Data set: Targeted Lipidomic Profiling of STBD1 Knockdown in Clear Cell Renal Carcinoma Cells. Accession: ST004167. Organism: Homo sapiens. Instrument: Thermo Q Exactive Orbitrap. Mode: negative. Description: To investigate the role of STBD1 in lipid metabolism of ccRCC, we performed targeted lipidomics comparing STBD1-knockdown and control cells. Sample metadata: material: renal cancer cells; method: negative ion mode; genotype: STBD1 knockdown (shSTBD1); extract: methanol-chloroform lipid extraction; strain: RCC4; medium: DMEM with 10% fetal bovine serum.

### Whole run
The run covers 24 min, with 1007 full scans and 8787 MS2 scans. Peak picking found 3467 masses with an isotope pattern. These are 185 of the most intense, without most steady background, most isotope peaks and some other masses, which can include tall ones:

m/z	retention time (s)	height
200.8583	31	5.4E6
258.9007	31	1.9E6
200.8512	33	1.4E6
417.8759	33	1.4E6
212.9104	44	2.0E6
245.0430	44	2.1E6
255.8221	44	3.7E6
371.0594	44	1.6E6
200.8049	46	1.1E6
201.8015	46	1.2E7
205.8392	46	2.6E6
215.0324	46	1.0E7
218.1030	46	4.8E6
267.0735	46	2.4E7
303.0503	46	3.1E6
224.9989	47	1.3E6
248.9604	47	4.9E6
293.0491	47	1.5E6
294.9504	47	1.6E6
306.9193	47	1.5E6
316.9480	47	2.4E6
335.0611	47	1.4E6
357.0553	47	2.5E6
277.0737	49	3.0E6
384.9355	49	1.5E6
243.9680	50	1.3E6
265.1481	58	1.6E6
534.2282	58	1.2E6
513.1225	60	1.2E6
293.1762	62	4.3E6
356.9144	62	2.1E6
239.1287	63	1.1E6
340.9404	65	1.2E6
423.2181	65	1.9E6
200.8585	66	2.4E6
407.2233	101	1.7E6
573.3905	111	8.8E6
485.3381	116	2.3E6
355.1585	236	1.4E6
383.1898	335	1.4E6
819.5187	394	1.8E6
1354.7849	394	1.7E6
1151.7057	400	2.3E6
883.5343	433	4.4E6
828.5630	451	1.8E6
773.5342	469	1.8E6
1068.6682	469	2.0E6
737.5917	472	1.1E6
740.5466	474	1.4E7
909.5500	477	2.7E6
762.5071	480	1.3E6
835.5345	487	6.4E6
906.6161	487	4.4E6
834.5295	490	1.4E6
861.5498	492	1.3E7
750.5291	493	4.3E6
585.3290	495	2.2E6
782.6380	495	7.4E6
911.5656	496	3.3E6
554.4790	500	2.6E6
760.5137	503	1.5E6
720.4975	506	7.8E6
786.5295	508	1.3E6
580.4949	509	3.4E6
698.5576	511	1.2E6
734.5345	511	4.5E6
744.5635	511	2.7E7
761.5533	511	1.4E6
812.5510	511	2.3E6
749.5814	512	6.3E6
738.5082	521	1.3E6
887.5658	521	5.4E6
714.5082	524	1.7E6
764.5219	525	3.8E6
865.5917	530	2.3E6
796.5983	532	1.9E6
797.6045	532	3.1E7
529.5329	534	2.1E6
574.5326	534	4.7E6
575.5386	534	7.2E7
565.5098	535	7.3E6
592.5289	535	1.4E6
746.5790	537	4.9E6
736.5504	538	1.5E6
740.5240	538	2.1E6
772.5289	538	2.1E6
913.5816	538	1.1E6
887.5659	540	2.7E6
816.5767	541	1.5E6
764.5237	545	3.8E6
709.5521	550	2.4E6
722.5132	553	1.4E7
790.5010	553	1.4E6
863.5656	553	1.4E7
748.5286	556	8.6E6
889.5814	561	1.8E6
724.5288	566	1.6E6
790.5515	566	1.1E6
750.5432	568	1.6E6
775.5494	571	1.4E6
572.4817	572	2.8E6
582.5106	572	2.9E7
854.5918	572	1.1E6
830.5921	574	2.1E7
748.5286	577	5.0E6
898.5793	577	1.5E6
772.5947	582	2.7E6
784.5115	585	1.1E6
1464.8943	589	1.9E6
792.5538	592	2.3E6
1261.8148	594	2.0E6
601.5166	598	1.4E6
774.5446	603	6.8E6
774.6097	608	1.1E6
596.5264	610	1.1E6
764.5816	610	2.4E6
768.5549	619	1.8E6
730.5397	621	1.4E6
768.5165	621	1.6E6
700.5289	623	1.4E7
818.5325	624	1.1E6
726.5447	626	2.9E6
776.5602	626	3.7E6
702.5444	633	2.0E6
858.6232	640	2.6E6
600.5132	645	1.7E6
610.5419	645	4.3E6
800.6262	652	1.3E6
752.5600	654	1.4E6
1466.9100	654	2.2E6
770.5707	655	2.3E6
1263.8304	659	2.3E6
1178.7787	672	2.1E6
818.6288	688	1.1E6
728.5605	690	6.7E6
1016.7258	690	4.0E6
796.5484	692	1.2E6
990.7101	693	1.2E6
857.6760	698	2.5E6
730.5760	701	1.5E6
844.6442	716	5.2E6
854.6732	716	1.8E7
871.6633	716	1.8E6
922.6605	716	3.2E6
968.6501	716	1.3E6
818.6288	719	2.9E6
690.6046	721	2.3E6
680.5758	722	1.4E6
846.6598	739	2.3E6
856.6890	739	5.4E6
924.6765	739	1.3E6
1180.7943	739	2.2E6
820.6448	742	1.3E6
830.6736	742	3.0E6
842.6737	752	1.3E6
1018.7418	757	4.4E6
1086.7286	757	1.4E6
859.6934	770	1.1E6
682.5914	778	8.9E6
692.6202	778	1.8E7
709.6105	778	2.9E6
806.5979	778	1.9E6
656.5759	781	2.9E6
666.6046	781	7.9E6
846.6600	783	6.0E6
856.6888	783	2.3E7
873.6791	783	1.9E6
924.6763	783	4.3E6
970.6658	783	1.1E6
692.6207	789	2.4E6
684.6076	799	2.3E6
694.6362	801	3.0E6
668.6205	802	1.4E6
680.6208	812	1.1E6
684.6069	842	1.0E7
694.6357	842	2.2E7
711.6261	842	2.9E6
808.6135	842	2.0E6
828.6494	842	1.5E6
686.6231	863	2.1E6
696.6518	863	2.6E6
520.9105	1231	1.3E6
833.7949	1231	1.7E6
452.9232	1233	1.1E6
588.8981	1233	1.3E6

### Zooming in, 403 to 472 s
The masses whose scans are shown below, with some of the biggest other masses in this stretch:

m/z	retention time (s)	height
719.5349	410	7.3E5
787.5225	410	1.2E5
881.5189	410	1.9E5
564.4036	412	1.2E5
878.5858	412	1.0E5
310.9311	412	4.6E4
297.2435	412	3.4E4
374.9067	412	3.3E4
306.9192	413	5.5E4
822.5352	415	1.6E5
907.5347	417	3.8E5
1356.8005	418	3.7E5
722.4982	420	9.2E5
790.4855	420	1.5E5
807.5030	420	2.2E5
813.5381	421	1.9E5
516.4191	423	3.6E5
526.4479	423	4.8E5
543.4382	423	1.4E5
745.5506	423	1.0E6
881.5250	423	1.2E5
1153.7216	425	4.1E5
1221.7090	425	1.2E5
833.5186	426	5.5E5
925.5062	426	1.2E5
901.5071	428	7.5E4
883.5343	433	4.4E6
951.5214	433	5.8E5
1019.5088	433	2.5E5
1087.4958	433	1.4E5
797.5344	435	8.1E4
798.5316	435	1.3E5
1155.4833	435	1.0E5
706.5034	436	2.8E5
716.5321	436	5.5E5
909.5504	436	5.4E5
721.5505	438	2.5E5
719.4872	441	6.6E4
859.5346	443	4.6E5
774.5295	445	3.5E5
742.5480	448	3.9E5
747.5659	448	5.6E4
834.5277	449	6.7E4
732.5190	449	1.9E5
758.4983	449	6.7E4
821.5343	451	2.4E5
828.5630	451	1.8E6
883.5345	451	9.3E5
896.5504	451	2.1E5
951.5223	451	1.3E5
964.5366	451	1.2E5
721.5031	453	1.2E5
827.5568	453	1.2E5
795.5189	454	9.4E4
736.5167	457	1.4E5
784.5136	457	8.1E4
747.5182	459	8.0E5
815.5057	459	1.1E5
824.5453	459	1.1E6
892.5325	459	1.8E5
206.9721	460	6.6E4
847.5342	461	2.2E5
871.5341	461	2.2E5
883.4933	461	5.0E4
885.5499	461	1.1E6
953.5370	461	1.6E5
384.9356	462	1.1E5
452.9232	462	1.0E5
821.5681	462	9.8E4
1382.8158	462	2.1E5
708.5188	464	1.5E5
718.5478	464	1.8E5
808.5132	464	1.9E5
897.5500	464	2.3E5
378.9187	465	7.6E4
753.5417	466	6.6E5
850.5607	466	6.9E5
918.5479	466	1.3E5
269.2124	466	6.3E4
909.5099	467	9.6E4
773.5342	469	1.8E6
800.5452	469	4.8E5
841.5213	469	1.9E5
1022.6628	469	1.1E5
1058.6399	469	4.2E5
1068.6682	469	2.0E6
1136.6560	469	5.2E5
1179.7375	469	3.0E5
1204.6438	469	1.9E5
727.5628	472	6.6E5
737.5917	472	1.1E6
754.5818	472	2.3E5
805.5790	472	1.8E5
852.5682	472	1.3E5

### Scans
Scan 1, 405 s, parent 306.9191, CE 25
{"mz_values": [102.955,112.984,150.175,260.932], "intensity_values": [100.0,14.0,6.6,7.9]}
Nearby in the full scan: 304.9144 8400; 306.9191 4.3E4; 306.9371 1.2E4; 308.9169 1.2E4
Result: Likely inorganic or metal-containing ion.

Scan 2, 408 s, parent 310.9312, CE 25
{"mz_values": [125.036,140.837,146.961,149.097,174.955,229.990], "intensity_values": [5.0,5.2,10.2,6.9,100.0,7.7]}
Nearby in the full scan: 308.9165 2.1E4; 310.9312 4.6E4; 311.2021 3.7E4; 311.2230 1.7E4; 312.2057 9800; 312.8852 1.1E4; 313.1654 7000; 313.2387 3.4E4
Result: Likely inorganic or metal-containing ion. The spectrum may be mixed.

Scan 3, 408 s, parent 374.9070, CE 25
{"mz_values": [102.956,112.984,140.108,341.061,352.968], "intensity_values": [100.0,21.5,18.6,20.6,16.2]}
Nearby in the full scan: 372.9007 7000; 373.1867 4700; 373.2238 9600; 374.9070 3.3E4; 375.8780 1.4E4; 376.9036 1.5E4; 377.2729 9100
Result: Likely inorganic or metal-containing ion.

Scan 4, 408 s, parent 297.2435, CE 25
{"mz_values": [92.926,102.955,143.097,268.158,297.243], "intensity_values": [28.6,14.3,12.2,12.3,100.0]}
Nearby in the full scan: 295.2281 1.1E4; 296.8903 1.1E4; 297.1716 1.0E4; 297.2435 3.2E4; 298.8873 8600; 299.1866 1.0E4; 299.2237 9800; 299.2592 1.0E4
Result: Ion formula probably C18H33O3-.

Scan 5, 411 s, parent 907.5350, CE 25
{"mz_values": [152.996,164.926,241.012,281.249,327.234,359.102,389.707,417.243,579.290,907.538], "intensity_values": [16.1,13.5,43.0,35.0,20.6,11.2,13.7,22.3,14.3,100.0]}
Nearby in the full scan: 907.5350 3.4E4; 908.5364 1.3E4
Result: Fragments are those of a phosphatidylinositol. Mass fits PI 18:1_22:6, C49H81O13P, as [M-H]-.
Peaks: 907.538: precursor | 417.243: C28H33O3- | 281.249: C18H33O2- | 241.012: C6H10O8P- | 152.996: C3H6O5P-

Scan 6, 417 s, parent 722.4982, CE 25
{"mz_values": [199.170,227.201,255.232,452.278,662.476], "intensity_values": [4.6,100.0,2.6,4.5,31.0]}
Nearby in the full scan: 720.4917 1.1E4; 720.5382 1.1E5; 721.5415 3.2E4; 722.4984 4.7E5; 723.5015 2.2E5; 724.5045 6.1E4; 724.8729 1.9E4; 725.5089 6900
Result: The fragments point to phosphatidylcholine: PC 14:0_14:0, C36H72NO8P, [M+HCOO]-. Branching and the place of the chain on the backbone are not determined.
Peaks: 662.476: C35H69NO8P- loss of C2H4O2 | 452.278: C21H43NO7P- | 227.201: C14H27O2- | 199.170: C12H23O2-

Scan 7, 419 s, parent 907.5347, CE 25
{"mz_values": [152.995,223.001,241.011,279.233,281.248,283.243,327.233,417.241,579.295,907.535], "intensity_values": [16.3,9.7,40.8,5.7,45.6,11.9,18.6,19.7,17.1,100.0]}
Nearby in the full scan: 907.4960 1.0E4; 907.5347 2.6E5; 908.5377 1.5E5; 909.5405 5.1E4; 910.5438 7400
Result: The fragments point to phosphatidylinositol: PI 18:1_22:6, C49H81O13P, [M-H]-.
Peaks: 907.535: precursor | 579.295: C27H48O11P- | 417.241: C21H38O6P- | 327.233: C22H31O2- | 283.243: C21H31- | 281.248: C18H33O2- | 279.233: C18H31O2- | 241.011: C6H10O8P- | 223.001: C6H8O7P-

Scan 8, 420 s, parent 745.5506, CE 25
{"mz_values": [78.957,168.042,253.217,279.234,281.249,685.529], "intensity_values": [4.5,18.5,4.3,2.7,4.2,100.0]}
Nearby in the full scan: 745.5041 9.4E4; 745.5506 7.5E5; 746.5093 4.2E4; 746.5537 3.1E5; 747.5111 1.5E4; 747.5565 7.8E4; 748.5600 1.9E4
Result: sphingomyelin; SM 34:2;O2; C39H77N2O6P; [M+HCOO]-.
Peaks: 685.529: C38H74N2O6P- loss of C2H4O2 | 281.249: C18H33O2- | 253.217: C16H29O2- | 168.042: C4H11NO4P-

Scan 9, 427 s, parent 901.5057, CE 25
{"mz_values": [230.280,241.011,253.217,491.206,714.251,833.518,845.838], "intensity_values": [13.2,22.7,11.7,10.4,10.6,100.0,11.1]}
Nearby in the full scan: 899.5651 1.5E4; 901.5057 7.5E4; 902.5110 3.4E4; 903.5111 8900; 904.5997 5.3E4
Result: Probably PI 34:2, C43H79O13P, as [M-H+HCOONa]-. This ion alone may not settle the call.
Peaks: 253.217: C16H29O2-

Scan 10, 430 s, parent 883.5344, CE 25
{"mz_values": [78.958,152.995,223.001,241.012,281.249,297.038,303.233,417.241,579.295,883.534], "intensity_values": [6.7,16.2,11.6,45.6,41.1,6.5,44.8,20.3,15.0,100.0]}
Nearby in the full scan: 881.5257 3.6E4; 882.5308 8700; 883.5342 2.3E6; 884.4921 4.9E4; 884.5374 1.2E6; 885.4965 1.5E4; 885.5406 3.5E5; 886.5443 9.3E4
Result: PI 18:1_20:4, C47H81O13P, [M-H]-; phosphatidylinositol by its class-specific fragments.
Peaks: 883.534: precursor | 579.295: C27H48O11P- | 417.241: C21H38O6P- | 303.233: C20H31O2- | 297.038: C9H14O9P- | 281.249: C18H33O2- | 241.012: C6H10O8P- | 223.001: C6H8O7P- | 152.995: C3H6O5P-

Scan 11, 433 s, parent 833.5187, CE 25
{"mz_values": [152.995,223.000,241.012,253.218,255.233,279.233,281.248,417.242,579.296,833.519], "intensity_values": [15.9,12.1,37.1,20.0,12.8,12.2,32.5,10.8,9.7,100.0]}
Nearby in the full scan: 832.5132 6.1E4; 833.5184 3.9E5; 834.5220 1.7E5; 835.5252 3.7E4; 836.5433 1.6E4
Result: Appears at about the same time as scan 9, and together they fit one molecule, C43H79O13P, as [M-H+HCOONa]- there and [M-H]- here. phosphatidylinositol; PI 34:2; C43H79O13P; [M-H]-.
Peaks: 833.519: precursor | 417.242: C21H38O6P- | 281.248: C18H33O2- | 279.233: C18H31O2- | 255.233: C16H31O2- | 241.012: C6H10O8P- | 152.995: C3H6O5P-

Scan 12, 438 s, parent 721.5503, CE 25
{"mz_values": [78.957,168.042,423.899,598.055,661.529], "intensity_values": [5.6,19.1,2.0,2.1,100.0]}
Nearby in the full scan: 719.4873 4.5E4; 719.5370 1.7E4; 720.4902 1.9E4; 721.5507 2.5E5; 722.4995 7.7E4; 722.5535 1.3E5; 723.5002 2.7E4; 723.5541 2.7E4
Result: sphingomyelin; SM 32:0;O2; C37H77N2O6P; [M+HCOO]-.
Peaks: 661.529: C36H74N2O6P- loss of C2H4O2 | 168.042: C4H11NO4P-

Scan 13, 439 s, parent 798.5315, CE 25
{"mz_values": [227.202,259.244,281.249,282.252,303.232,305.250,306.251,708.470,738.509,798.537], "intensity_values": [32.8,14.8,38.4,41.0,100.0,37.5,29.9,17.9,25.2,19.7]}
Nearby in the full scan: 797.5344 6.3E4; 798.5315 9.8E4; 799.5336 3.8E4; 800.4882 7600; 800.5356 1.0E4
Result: Level 3: PC 14:0_20:4 | C42H76NO8P | [M+HCOO]-.
Peaks: 798.537: precursor | 738.509: C41H73NO8P- loss of C2H4O2 | 303.232: C20H31O2- | 281.249: C18H33O2- | 259.244: C19H31- | 227.202: C14H27O2-

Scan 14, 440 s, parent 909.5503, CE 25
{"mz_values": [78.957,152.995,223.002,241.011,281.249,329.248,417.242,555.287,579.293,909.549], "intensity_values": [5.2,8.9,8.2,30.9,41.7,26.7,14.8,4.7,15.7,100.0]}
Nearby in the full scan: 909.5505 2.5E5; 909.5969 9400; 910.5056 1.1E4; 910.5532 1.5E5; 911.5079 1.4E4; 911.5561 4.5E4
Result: [M-H]- of PI 18:1_22:5, C49H83O13P (rule-based lipid annotation).
Peaks: 909.549: precursor | 579.293: C27H48O11P- | 417.242: C21H38O6P- | 329.248: C22H33O2- | 281.249: C18H33O2- | 241.011: C6H10O8P- | 223.002: C6H8O7P- | 152.995: C3H6O5P-

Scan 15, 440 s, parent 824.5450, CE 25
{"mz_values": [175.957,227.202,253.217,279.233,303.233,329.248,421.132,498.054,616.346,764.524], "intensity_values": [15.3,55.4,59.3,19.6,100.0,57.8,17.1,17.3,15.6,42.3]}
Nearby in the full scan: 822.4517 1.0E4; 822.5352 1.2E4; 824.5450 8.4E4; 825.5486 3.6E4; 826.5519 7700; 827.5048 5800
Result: PC 36:5, C44H78NO8P, [M+HCOO]-; phosphatidylcholine by its class-specific fragments.
Peaks: 764.524: C43H75NO8P- loss of C2H4O2 | 329.248: C22H33O2- | 303.233: C20H31O2- | 279.233: C18H31O2- | 253.217: C16H29O2- | 227.202: C14H27O2-

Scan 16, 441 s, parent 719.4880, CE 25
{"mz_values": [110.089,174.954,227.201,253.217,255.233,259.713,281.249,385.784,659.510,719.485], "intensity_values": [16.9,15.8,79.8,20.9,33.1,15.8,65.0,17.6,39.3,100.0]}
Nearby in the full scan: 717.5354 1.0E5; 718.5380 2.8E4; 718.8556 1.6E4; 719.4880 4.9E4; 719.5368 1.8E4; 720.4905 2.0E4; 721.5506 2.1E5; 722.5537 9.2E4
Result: C38H72O10P-; most likely C38H73O10P as [M-H]-. No structure assigned. Class: Glycerophospholipids.
Peaks: 719.485: precursor | 281.249: C18H33O2- | 255.233: C16H31O2- | 253.217: C16H29O2- | 227.201: C14H27O2-

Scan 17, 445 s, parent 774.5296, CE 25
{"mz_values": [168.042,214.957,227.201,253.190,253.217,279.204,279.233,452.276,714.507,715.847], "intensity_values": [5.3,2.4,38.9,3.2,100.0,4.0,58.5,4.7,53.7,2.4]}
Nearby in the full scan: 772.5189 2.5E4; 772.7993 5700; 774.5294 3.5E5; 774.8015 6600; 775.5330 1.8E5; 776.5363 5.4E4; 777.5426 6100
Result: [M+HCOO]- of PC 32:2, C40H76NO8P (rule-based lipid annotation).
Peaks: 714.507: C39H73NO8P- loss of C2H4O2 | 279.233: C18H31O2- | 253.217: C16H29O2- | 227.201: C14H27O2- | 168.042: C4H11NO4P-

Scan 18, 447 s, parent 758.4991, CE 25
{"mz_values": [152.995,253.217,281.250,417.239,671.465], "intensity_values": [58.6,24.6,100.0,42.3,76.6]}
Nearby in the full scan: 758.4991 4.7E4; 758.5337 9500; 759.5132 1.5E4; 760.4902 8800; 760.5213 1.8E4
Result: The fragments point to phosphatidylserine: PS 16:1_18:1, C40H74NO10P, [M-H]-.
Peaks: 671.465: C37H68O8P- loss of C3H5NO2 | 253.217: C16H29O2- | 152.995: C3H6O5P-

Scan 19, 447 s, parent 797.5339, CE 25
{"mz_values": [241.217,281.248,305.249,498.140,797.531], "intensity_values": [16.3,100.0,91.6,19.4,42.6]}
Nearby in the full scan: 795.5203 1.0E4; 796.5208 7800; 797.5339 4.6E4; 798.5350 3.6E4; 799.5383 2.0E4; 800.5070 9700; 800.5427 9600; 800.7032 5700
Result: Ion formula C44H78O10P-; adduct and structure open. Class: Glycerophospholipids.
Peaks: 797.531: precursor | 305.249: C20H33O2- | 281.248: C18H33O2- | 241.217: C15H29O2-

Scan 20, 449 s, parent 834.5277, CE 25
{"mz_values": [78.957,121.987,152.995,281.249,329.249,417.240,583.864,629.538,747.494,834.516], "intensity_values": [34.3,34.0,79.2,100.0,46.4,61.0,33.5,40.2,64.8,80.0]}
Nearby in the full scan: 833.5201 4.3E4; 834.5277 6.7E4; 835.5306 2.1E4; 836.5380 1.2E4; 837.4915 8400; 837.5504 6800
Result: Level 3: PS 18:1_22:5 | C46H78NO10P | [M-H]-.
Peaks: 629.538: C40H71NO4-• | 417.240: C21H38O6P- | 329.249: C22H33O2- | 281.249: C18H33O2- | 152.995: C3H6O5P-

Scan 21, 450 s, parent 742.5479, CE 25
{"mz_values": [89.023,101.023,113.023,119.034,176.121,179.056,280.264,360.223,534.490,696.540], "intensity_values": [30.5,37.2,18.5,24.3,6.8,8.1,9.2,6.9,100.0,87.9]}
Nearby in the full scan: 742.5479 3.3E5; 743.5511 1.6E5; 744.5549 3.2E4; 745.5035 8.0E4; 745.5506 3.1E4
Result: Ion formula C41H76NO10-; adduct and structure open. Class: Sphingolipids.
Peaks: 696.540: C40H74NO8- loss of CH2O2 | 534.490: C34H64NO3- | 280.264: C18H34NO- | 179.056: C6H11O6-

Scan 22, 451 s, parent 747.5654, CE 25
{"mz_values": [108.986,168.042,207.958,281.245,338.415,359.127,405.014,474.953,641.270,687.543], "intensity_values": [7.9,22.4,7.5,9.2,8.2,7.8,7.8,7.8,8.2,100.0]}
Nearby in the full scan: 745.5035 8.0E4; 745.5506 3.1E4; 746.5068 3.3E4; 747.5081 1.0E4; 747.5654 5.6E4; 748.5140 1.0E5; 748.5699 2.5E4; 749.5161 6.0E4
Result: Lipid: SM 34:1;O2 (C39H79N2O6P, [M+HCOO]-).
Peaks: 687.543: C38H76N2O6P- loss of C2H4O2 | 168.042: C4H11NO4P-

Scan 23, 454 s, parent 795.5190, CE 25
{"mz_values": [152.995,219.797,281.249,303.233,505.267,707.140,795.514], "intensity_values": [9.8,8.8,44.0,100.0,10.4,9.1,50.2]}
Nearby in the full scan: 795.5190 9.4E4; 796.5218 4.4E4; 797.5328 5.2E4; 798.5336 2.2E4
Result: Level 3: PG 18:1_20:4 | C44H77O10P | [M-H]-.
Peaks: 795.514: precursor | 303.233: C20H31O2- | 281.249: C18H33O2-

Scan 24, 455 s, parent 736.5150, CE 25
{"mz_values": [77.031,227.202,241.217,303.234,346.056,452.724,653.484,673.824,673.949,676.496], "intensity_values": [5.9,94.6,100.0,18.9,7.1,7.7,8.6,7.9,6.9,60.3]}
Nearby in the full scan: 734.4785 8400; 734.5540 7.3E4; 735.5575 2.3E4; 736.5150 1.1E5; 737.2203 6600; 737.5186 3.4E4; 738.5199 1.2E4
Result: Fragments are those of a phosphatidylcholine. Mass fits PC 14:0_15:0, C37H74NO8P, as [M+HCOO]-.
Peaks: 303.234: C20H31O2- | 241.217: C15H29O2- | 227.202: C14H27O2-

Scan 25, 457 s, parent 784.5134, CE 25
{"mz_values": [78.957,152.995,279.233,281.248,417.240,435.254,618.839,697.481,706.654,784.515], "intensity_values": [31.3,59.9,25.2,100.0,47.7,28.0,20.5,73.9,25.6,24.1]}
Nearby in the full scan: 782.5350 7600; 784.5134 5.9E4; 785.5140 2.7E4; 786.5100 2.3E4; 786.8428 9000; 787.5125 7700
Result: Level 3: PS 18:1_18:2 | C42H76NO10P | [M-H]-.
Peaks: 784.515: precursor | 697.481: C39H70O8P- loss of C3H5NO2 | 435.254: C24H38NO4P-• | 417.240: C21H38O6P- | 281.248: C18H33O2- | 279.233: C18H31O2- | 152.995: C3H6O5P-

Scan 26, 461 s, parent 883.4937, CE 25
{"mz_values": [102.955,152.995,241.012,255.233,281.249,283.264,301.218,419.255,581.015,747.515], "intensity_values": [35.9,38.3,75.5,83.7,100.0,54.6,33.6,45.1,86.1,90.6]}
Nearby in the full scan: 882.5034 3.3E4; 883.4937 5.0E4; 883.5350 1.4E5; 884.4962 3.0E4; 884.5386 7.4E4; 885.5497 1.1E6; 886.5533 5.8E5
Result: Ion formula probably C44H75F3O12P-. This ion alone may not settle the call. The spectrum may be mixed.
Peaks: 283.264: C18H35O2- | 281.249: C18H33O2- | 255.233: C16H31O2-

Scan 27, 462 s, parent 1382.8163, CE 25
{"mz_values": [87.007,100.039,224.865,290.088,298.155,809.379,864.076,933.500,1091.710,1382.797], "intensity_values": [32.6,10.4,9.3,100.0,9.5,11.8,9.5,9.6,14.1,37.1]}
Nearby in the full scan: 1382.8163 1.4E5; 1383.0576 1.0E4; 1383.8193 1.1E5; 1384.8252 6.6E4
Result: C67H120N3O26-; most likely C67H121N3O26 as [M-H]-. No structure assigned.
Peaks: 1091.710: C57H103O19- | 290.088: C11H16NO8-
Ranked candidates for C67H121N3O26 [M-H]-: GM2 d18:1/18:0, CCCCCCCCCCCCCC=CC(O)C(COC1OC(CO)C(OC2OC(CO)C(OC3OC(CO)C(O)C(O)C3NC(C)=O)C(OC3(C(=O)O)CC(O)C(NC(C)=O)C(C(O)C(O)CO)O3)C2O)C(O)C1O)NC(=O)CCCCCCCCCCCCCCCCC (0.39) | CCCCCCCCCCCCCC=CC(O)C(COC1OC(CO)C(OC2OC(CO)C(OC3OC(COC4(C(=O)O)CC(O)C(NC(C)=O)C(C(O)C(O)CO)O4)C(O)C(O)C3NC(C)=O)C(O)C2O)C(O)C1O)NC(=O)CCCCCCCCCCCCCCCCC (0.08) | GM2 d20:1/16:0, CCCCCCCCCCCCCCCC=CC(O)C(COC1OC(CO)C(OC2OC(CO)C(OC3OC(CO)C(O)C(O)C3NC(C)=O)C(OC3(C(=O)O)CC(O)C(NC(C)=O)C(C(O)C(O)CO)O3)C2O)C(O)C1O)NC(=O)CCCCCCCCCCCCCCC (0.04) | GM2 d18:0/18:1, CCCCCCCCCCCC=CCCCCC(=O)NC(COC1OC(CO)C(OC2OC(CO)C(OC3OC(CO)C(O)C(O)C3NC(C)=O)C(OC3(C(=O)O)CC(O)C(NC(C)=O)C(C(O)C(O)CO)O3)C2O)C(O)C1O)C(O)CCCCCCCCCCCCCCC (0.03) | GM2 d20:0/16:1, CCCCCCCCCC=CCCCCC(=O)NC(COC1OC(CO)C(OC2OC(CO)C(OC3OC(CO)C(O)C(O)C3NC(C)=O)C(OC3(C(=O)O)CC(O)C(NC(C)=O)C(C(O)C(O)CO)O3)C2O)C(O)C1O)C(O)CCCCCCCCCCCCCCCCC (0.03) | other (0.43)

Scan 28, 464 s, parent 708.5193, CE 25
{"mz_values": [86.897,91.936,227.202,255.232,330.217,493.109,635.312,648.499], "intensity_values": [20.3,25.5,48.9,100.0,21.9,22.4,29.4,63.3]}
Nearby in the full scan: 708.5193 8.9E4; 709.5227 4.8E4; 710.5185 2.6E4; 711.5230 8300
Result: A weak lead: PC O-28:0, C36H74NO7P, [M+HCOO]-.
Peaks: 648.499: C35H71NO7P- loss of C2H4O2 | 255.232: C16H31O2- | 227.202: C14H27O2-

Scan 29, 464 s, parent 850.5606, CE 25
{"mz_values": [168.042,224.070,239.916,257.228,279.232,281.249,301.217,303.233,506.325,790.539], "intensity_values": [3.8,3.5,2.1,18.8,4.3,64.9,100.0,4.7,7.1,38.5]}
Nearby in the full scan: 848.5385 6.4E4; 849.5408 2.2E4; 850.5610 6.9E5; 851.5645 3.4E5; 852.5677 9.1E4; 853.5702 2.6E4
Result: The fragments point to phosphatidylcholine: PC 18:1_20:5, C46H80NO8P, [M+HCOO]-. Double-bond positions are not determined.
Peaks: 790.539: C45H77NO8P- loss of C2H4O2 | 506.325: C25H49NO7P- | 303.233: C20H31O2- | 301.217: C20H29O2- | 281.249: C18H33O2- | 279.232: C18H31O2- | 257.228: C19H29-

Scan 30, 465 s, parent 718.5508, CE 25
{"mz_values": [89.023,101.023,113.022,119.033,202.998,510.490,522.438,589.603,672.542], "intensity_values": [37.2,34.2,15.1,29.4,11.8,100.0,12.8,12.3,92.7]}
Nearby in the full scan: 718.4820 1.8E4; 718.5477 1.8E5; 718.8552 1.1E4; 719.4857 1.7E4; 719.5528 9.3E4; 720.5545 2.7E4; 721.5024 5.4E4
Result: C39H76NO10-; most likely C38H75NO8 as [M+HCOO]-. No structure assigned. Class: Sphingolipids.
Peaks: 672.542: C38H74NO8- loss of CH2O2 | 522.438: C28H60NO7- | 510.490: C32H64NO3-

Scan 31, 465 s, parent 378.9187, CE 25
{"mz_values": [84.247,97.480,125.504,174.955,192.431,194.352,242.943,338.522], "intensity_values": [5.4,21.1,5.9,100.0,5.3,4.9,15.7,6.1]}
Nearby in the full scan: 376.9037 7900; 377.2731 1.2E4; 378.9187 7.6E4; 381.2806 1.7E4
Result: Likely inorganic or metal-containing ion.

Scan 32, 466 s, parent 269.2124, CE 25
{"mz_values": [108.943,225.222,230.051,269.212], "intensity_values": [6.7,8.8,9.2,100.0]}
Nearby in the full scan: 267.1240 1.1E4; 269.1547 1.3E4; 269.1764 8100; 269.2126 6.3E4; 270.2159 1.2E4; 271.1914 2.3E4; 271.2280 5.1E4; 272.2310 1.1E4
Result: Ion formula probably C16H29O3-.

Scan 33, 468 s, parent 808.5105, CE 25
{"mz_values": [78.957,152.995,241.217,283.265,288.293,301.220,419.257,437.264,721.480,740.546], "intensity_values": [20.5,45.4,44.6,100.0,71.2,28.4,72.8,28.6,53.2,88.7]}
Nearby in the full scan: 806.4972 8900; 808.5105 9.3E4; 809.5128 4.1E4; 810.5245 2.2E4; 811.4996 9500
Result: C44H75NO10P-; most likely C44H76NO10P as [M-H]-. No structure assigned. Class: Glycerophospholipids.
Peaks: 721.480: C41H70O8P- loss of C3H5NO2 | 419.257: C21H40O6P- | 283.265: C18H35O2- | 241.217: C15H29O2- | 152.995: C3H6O5P-

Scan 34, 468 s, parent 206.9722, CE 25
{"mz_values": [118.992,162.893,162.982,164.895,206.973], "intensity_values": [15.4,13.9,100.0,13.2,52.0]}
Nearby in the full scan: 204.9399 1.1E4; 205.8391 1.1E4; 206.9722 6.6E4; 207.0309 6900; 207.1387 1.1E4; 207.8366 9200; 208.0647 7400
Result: Likely inorganic or metal-containing ion.

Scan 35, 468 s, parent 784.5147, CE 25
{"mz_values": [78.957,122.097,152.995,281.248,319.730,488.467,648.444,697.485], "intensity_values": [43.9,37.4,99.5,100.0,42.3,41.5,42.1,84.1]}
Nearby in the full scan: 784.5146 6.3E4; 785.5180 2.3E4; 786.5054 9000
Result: A weak lead: PS 36:3, C42H76NO10P, [M-H]-.

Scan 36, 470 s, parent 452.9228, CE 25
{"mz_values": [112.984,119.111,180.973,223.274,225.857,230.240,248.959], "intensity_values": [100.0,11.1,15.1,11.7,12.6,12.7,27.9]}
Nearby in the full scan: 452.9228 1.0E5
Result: Likely inorganic or metal-containing ion.

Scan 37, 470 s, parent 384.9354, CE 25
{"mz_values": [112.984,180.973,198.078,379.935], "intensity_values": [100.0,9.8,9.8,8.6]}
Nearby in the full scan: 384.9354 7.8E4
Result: Likely inorganic or metal-containing ion.

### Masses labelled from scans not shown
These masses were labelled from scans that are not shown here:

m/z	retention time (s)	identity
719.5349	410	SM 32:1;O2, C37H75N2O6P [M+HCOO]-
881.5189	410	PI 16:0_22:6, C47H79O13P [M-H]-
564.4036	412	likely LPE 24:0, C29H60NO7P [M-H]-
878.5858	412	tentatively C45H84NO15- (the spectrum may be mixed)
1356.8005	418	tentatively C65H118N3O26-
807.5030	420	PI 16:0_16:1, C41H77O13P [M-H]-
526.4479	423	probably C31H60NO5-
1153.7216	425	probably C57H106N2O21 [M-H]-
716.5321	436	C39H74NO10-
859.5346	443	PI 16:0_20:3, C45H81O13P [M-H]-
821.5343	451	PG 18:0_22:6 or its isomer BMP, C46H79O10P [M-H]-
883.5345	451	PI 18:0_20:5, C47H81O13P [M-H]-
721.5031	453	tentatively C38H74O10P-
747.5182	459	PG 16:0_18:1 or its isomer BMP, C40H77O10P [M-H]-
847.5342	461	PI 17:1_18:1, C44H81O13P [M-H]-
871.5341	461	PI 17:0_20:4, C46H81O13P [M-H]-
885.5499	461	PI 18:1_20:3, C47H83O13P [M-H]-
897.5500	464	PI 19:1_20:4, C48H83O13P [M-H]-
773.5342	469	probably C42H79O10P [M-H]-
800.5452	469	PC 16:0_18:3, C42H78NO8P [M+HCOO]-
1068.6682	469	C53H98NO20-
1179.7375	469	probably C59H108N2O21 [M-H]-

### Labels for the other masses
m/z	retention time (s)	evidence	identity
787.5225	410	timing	probably [M+HCOO+HCOONa]- of the molecule that gives 719.5349 (SM 32:1;O2)
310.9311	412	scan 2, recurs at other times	probably an inorganic or metal-containing ion (perhaps background, or a peak's tail)
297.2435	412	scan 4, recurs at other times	tentatively C18H33O3- (perhaps background, or a peak's tail)
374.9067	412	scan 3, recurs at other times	probably an inorganic or metal-containing ion (perhaps background, or a peak's tail)
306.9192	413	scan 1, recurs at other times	probably an inorganic or metal-containing ion (perhaps background, or a peak's tail)
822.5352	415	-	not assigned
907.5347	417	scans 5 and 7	PI 18:1_22:6, C49H81O13P [M-H]-
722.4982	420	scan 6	PC 14:0_14:0, C36H72NO8P [M+HCOO]-
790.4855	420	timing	probably [M+HCOO+HCOONa]- of the molecule that gives 722.4982 (PC 14:0_14:0)
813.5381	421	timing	probably [M+HCOO+HCOONa]- of the molecule that gives 745.5506 (SM 34:2;O2)
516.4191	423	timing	probably [M+Cl]- of the molecule that gives 526.4479 (C30H59NO3)
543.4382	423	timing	probably [M+NO3]- of the molecule that gives 526.4479 (C30H59NO3)
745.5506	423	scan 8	SM 34:2;O2, C39H77N2O6P [M+HCOO]-
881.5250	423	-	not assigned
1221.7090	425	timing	probably [M-H+HCOONa]- of the molecule that gives 1153.7216 (C57H106N2O21)
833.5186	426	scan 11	PI 34:2, C43H79O13P [M-H]-
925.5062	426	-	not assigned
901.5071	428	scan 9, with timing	probably [M-H+HCOONa]- of the molecule that gives 833.5186 (PI 34:2)
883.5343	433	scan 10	PI 18:1_20:4, C47H81O13P [M-H]-
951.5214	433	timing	probably [M-H+HCOONa]- of the molecule that gives 883.5343 (PI 18:1_20:4)
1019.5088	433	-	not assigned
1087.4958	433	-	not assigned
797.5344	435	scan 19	C44H78O10P-
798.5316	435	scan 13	PC 14:0_20:4, C42H76NO8P [M+HCOO]-
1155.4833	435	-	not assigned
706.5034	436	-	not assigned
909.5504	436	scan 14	PI 18:1_22:5, C49H83O13P [M-H]-
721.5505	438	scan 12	SM 32:0;O2, C37H77N2O6P [M+HCOO]-
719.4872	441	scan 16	probably C38H73O10P [M-H]-
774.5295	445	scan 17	PC 32:2, C40H76NO8P [M+HCOO]-
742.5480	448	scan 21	C41H76NO10-
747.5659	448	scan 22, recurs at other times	SM 34:1;O2, C39H79N2O6P [M+HCOO]- (perhaps background, or a peak's tail)
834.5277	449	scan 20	PS 18:1_22:5, C46H78NO10P [M-H]-
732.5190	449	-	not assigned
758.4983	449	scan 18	PS 16:1_18:1, C40H74NO10P [M-H]-
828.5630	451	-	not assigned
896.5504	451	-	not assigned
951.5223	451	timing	probably [M-H+HCOONa]- of the molecule that gives 883.5345 (PI 18:0_20:5)
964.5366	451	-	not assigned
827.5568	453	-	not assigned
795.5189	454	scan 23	PG 18:1_20:4 or its isomer BMP, C44H77O10P [M-H]-
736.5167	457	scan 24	PC 14:0_15:0, C37H74NO8P [M+HCOO]-
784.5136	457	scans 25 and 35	PS 18:1_18:2, C42H76NO10P [M-H]-
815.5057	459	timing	probably [M-H+HCOONa]- of the molecule that gives 747.5182 (PG 16:0_18:1 or its isomer BMP)
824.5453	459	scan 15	PC 36:5, C44H78NO8P [M+HCOO]-
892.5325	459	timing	probably [M+HCOO+HCOONa]- of the molecule that gives 824.5453 (PC 36:5)
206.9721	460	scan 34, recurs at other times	probably an inorganic or metal-containing ion (perhaps background, or a peak's tail)
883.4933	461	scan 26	tentatively C44H75F3O12P- (the spectrum may be mixed)
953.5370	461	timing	probably [M-H+HCOONa]- of the molecule that gives 885.5499 (PI 18:1_20:3)
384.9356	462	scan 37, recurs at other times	probably an inorganic or metal-containing ion (perhaps background, or a peak's tail)
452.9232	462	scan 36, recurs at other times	probably an inorganic or metal-containing ion (perhaps background, or a peak's tail)
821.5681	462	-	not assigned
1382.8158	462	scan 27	probably C67H121N3O26 [M-H]-
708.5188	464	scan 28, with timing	tentatively PC O-28:0, C36H74NO7P [M+HCOO]-, though it may just be [M+Cl]- of the molecule that gives 718.5478 (C38H75NO8)
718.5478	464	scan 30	probably C38H75NO8 [M+HCOO]-
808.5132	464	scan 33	probably C44H76NO10P [M-H]-
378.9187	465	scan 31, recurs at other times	probably an inorganic or metal-containing ion (perhaps background, or a peak's tail)
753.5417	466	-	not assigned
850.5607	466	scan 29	PC 18:1_20:5, C46H80NO8P [M+HCOO]-
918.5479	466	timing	probably [M+HCOO+HCOONa]- of the molecule that gives 850.5607 (PC 18:1_20:5)
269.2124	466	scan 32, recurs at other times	tentatively C16H29O3- (perhaps background, or a peak's tail)
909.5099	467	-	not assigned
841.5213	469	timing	probably [M-H+HCOONa]- of the molecule that gives 773.5342 (C42H79O10P)
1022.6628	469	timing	probably [M-H]- of the molecule that gives 1068.6682 (C52H97NO18)
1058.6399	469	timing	probably [M+Cl]- of the molecule that gives 1068.6682 (C52H97NO18)
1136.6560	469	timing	probably [M+HCOO+HCOONa]- of the molecule that gives 1068.6682 (C52H97NO18)
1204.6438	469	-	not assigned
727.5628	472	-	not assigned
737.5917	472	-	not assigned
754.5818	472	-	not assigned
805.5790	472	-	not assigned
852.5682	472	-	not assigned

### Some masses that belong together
- At 410 s, 2 masses probably come from one molecule, SM 32:1;O2 (C37H75N2O6P): 719.5349 [M+HCOO]- and 787.5225 [M+HCOO+HCOONa]-.
- At 420 s, 2 masses probably come from one molecule, PC 14:0_14:0 (C36H72NO8P): 722.4982 [M+HCOO]- and 790.4855 [M+HCOO+HCOONa]-.
- At 423 s, 2 masses probably come from one molecule, SM 34:2;O2 (C39H77N2O6P): 745.5506 [M+HCOO]- and 813.5381 [M+HCOO+HCOONa]-.
- At 423 s, 3 masses probably come from one molecule, C30H59NO3: 526.4479 [M+HCOO]-, 516.4191 [M+Cl]- and 543.4382 [M+NO3]-.
- At 425 s, 2 masses probably come from one molecule, C57H106N2O21: 1153.7216 [M-H]- and 1221.7090 [M-H+HCOONa]-.
- At 426 s, 2 masses probably come from one molecule, PI 34:2 (C43H79O13P): 833.5186 [M-H]- and 901.5071 [M-H+HCOONa]-.
- At 433 s, 2 masses probably come from one molecule, PI 18:1_20:4 (C47H81O13P): 883.5343 [M-H]- and 951.5214 [M-H+HCOONa]-.
- At 451 s, 2 masses probably come from one molecule, PI 18:0_20:5 (C47H81O13P): 883.5345 [M-H]- and 951.5223 [M-H+HCOONa]-.
- At 459 s, 2 masses probably come from one molecule, PC 36:5 (C44H78NO8P): 824.5453 [M+HCOO]- and 892.5325 [M+HCOO+HCOONa]-.
- At 459 s, 2 masses probably come from one molecule, PG 16:0_18:1 or its isomer BMP (C40H77O10P): 747.5182 [M-H]- and 815.5057 [M-H+HCOONa]-.
- At 461 s, 2 masses probably come from one molecule, PI 18:1_20:3 (C47H83O13P): 885.5499 [M-H]- and 953.5370 [M-H+HCOONa]-.
- At 466 s, 2 masses probably come from one molecule, PC 18:1_20:5 (C46H80NO8P): 850.5607 [M+HCOO]- and 918.5479 [M+HCOO+HCOONa]-.
- At 469 s, 2 masses probably come from one molecule, C42H79O10P: 773.5342 [M-H]- and 841.5213 [M-H+HCOONa]-.
- At 469 s, 4 masses probably come from one molecule, C52H97NO18: 1068.6682 [M+HCOO]-, 1022.6628 [M-H]-, 1058.6399 [M+Cl]- and 1136.6560 [M+HCOO+HCOONa]-.